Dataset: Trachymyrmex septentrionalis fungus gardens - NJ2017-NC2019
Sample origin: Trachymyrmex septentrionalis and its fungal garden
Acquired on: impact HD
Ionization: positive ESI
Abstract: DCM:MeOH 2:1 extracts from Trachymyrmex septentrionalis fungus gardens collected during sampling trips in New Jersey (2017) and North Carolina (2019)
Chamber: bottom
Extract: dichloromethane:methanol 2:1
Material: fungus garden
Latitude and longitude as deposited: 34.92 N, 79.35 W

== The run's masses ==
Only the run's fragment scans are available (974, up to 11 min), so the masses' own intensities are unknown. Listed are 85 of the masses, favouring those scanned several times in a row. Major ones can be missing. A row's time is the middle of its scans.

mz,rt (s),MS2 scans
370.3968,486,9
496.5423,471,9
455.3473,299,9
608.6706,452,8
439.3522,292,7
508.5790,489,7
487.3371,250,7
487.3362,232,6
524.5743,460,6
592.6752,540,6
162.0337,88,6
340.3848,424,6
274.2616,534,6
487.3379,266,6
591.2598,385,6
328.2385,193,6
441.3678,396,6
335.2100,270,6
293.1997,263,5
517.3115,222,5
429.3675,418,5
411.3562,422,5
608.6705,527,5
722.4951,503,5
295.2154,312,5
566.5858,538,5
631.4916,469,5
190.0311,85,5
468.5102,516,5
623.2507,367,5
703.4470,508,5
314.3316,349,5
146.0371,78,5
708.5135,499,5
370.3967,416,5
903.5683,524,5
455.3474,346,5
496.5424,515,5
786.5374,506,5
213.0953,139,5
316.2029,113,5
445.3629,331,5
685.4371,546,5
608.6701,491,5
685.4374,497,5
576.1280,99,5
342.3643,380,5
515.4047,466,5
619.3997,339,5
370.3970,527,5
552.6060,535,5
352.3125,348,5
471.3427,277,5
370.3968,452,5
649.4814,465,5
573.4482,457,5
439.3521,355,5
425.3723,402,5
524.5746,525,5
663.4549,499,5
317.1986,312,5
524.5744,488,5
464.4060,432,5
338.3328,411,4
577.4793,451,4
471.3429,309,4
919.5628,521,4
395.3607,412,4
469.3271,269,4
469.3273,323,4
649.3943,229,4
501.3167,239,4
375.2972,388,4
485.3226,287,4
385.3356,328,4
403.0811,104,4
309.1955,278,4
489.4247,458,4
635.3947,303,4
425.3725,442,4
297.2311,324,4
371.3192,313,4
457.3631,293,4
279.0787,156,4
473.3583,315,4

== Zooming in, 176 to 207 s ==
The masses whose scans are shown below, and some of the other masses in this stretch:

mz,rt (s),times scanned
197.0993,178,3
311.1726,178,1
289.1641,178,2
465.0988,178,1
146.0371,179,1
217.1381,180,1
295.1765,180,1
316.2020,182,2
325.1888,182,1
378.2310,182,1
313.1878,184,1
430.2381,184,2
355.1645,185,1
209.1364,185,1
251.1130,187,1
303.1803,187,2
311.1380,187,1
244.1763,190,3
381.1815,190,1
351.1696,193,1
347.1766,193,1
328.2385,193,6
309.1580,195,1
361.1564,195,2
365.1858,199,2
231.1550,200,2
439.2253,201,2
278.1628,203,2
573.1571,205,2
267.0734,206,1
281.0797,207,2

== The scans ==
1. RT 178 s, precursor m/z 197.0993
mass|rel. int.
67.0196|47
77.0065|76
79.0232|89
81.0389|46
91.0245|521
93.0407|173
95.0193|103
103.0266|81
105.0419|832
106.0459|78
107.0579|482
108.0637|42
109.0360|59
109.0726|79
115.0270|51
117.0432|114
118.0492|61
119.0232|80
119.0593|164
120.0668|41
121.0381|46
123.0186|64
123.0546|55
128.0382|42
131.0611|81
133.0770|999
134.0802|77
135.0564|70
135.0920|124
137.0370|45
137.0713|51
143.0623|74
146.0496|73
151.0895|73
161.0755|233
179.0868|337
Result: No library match. Formula: undetermined. By mass alone: 135.0920 C8H11N2+.

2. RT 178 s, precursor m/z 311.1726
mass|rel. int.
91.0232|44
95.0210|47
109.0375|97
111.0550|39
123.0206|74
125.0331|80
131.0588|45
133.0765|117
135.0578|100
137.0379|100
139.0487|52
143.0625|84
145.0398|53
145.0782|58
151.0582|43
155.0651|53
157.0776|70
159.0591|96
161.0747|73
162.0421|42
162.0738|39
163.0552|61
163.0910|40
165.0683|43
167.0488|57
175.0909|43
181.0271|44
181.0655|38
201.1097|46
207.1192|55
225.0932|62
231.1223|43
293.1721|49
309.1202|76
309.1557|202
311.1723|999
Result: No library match. Formula: undetermined. By mass alone: 111.0550 C5H7N2O+.

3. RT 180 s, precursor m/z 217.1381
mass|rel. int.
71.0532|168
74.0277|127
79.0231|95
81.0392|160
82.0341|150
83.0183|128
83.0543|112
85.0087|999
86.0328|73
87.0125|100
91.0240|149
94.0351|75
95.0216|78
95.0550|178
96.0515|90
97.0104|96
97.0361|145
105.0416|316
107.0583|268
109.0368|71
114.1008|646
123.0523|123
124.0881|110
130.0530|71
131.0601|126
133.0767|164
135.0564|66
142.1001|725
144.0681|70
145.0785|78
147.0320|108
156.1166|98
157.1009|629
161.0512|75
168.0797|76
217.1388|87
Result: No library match. Formula: undetermined.

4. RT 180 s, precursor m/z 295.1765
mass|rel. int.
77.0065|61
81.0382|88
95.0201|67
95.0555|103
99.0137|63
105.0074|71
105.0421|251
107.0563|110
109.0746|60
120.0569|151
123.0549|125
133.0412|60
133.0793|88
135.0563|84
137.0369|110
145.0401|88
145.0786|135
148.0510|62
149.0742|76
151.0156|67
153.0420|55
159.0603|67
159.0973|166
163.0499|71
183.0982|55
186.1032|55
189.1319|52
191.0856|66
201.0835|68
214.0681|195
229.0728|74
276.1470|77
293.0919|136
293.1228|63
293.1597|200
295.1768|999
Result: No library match. Formula: undetermined. By mass alone: 163.0499 C8H7N2O2+, 123.0549 C6H7N2O+.

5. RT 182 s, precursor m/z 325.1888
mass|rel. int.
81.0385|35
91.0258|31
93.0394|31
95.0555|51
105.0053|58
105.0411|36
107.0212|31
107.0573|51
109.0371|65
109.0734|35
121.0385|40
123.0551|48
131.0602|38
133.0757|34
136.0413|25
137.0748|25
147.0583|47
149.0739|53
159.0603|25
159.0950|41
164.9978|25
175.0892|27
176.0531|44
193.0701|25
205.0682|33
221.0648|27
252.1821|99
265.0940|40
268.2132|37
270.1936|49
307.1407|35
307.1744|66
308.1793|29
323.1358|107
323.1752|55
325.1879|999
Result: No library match. Formula: undetermined. By mass alone: 131.0602 C8H7N2+, 123.0551 C6H7N2O+.

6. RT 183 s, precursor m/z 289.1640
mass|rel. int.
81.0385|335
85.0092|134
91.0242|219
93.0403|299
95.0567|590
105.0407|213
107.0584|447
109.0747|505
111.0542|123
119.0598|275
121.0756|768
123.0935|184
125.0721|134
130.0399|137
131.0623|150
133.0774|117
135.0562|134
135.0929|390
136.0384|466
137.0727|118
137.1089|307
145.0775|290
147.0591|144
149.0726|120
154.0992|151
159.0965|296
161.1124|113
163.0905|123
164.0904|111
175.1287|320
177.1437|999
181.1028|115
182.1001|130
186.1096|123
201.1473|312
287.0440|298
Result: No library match. Formula: undetermined. By mass alone: 130.0399 C7H4N3+, 121.0756 C7H9N2+.

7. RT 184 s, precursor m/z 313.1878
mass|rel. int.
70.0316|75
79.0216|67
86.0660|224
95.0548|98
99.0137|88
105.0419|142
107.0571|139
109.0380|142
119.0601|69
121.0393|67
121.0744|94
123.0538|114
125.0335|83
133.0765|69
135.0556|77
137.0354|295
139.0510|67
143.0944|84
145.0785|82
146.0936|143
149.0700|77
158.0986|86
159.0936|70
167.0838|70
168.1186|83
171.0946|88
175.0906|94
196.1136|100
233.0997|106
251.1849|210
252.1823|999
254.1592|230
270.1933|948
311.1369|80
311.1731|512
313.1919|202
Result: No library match. Formula: undetermined. By mass alone: 121.0393 C6H5N2O+, 119.0601 C7H7N2+.

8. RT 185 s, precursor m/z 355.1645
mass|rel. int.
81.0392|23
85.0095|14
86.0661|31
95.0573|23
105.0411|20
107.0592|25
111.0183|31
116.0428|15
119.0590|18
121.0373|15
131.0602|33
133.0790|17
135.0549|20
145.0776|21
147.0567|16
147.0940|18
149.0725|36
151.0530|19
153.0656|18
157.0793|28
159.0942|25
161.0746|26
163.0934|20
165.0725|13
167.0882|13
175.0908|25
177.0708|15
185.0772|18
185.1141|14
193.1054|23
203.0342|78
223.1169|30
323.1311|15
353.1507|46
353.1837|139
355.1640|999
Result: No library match. Formula: undetermined. By mass alone: 153.0656 C7H9N2O2+, 135.0549 C7H7N2O+, 131.0602 C8H7N2+.

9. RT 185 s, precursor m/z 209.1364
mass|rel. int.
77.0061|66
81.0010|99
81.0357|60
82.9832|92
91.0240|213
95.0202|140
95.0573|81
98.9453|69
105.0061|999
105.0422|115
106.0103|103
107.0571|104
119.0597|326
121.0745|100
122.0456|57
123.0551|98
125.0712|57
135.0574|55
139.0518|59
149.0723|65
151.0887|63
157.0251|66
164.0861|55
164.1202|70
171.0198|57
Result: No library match. Formula: undetermined.

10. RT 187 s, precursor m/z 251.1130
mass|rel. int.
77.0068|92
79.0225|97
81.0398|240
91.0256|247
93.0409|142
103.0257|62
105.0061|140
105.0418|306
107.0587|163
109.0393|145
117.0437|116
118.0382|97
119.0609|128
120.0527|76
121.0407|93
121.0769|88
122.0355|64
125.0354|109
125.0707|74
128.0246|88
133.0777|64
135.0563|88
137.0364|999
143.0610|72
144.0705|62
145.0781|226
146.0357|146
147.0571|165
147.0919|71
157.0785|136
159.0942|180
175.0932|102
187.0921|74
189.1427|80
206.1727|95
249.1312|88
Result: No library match. Formula: undetermined. By mass alone: 147.0919 C9H11N2+, 125.0707 C6H9N2O+, 119.0609 C7H7N2+, 109.0393 C5H5N2O+.

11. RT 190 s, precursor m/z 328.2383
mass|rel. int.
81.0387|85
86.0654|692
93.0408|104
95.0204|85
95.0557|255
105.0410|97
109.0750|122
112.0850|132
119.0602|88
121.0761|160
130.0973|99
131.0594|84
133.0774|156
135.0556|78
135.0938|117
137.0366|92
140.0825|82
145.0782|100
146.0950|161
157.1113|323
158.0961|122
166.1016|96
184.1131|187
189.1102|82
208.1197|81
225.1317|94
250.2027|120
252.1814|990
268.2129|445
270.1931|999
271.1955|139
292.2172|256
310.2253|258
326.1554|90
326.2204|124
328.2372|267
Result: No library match. Formula: undetermined. Mass differences fit 2 H2O to 292.2172. By mass alone: 158.0961 C11H12N+, 130.0973 C5H12N3O+, 121.0761 C7H9N2+, 119.0602 C7H7N2+.

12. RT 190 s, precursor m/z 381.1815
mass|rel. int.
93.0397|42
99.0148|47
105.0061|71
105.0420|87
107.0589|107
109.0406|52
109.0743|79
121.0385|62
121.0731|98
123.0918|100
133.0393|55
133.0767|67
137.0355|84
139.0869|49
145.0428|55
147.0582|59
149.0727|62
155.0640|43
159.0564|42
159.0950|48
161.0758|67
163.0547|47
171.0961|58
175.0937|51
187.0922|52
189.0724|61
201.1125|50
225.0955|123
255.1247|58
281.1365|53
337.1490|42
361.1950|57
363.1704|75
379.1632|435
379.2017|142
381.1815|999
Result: Ion C22H25N2O4+, likely [M+H]+ of C22H24N2O4; structure open.

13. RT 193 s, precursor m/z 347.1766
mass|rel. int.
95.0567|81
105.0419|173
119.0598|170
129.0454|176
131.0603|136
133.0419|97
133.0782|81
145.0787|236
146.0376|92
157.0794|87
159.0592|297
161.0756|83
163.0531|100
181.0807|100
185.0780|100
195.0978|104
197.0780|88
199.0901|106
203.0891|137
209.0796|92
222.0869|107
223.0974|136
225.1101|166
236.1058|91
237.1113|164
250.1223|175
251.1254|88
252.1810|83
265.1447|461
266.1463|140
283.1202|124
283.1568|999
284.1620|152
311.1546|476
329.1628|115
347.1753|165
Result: Best ion formula, uncertain: C22H23N2O2+. Another ion of the same compound would help confirm this.

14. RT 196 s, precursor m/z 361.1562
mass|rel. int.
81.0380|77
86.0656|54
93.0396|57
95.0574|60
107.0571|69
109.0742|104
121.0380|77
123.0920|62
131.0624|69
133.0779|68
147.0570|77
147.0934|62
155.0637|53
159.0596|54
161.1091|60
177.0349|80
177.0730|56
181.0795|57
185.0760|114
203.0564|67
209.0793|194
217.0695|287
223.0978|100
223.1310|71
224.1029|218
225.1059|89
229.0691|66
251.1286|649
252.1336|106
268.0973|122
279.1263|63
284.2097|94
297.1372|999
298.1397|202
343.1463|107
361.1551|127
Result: Ion C19H22FN2O4+, likely [M+H]+ of C19H21FN2O4; structure open. A better scan would help confirm this.
Candidates for C19H21FN2O4 [M+H]+, with the chance of each:
- nadifloxacin, CC1CCc2c(N3CCC(O)CC3)c(F)cc3c(=O)c(C(=O)O)cn1c23, p=25%
- CC1C(=O)Cc2c(N3CCC(O)CC3)c(F)cc3c2N1C=CC3C(=O)O, p=5%
- something else, p=70%
Annotated peaks:
- 131.0624 C5H8FN2O+
- 147.0570 C5H8FN2O2+
- 147.0934 C6H12FN2O+
- 159.0596 C11H8F+
- 161.1091 C7H14FN2O+
- 177.0349 C10H6FO2+
- 185.0760 C13H10F+
- 251.1286 C14H19O4+
- 297.1372 C15H20FNO4+•
- 361.1551 precursor

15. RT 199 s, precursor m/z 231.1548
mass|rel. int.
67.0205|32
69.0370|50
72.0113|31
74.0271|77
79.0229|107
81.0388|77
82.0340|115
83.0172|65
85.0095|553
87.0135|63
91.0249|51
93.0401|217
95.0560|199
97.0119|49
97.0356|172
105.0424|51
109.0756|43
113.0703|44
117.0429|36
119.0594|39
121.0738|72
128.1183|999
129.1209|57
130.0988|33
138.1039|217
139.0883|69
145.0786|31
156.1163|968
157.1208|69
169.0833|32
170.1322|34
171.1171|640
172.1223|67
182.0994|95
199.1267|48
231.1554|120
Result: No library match. Formula: undetermined. By mass alone: 128.1183 C6H14N3+.

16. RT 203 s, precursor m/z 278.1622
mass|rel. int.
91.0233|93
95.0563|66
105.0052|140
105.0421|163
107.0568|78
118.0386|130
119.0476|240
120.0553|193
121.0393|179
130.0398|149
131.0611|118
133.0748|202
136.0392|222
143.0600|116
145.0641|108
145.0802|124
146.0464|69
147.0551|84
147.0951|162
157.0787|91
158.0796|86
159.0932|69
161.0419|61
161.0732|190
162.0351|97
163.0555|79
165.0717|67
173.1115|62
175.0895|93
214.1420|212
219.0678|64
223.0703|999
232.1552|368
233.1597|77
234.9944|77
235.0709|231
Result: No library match. Formula: undetermined. Mass differences fit CH2O2 to 232.1552. By mass alone: 146.0464 C6H4N5+, 143.0600 C9H7N2+, 130.0398 C7H4N3+, 121.0393 C6H5N2O+, 120.0553 C6H6N3+.

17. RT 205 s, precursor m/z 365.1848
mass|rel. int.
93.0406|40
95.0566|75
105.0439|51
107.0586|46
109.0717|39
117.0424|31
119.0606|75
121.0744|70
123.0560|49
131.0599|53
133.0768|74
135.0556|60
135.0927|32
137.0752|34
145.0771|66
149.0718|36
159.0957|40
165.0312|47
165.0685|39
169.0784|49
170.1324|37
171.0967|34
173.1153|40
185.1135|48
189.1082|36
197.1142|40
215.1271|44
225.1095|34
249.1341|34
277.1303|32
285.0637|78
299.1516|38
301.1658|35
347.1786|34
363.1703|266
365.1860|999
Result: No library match. Formula: undetermined. By mass alone: 131.0599 C8H7N2+, 119.0606 C7H7N2+.

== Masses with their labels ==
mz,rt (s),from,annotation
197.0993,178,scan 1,no label
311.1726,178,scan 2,no label
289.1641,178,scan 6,no label
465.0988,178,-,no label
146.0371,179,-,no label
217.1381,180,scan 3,no label
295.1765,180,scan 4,no label
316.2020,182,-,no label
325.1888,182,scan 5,no label
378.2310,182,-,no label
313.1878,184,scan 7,no label
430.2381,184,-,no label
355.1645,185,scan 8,no label
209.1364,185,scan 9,no label
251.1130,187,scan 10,no label
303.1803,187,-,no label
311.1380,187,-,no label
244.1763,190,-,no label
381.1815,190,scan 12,probably C22H24N2O4 [M+H]+
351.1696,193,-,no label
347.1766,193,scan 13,tentatively C22H23N2O2+
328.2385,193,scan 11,no label
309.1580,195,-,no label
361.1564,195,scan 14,probably C19H21FN2O4 [M+H]+
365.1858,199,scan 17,no label
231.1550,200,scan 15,no label
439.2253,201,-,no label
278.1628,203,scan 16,no label
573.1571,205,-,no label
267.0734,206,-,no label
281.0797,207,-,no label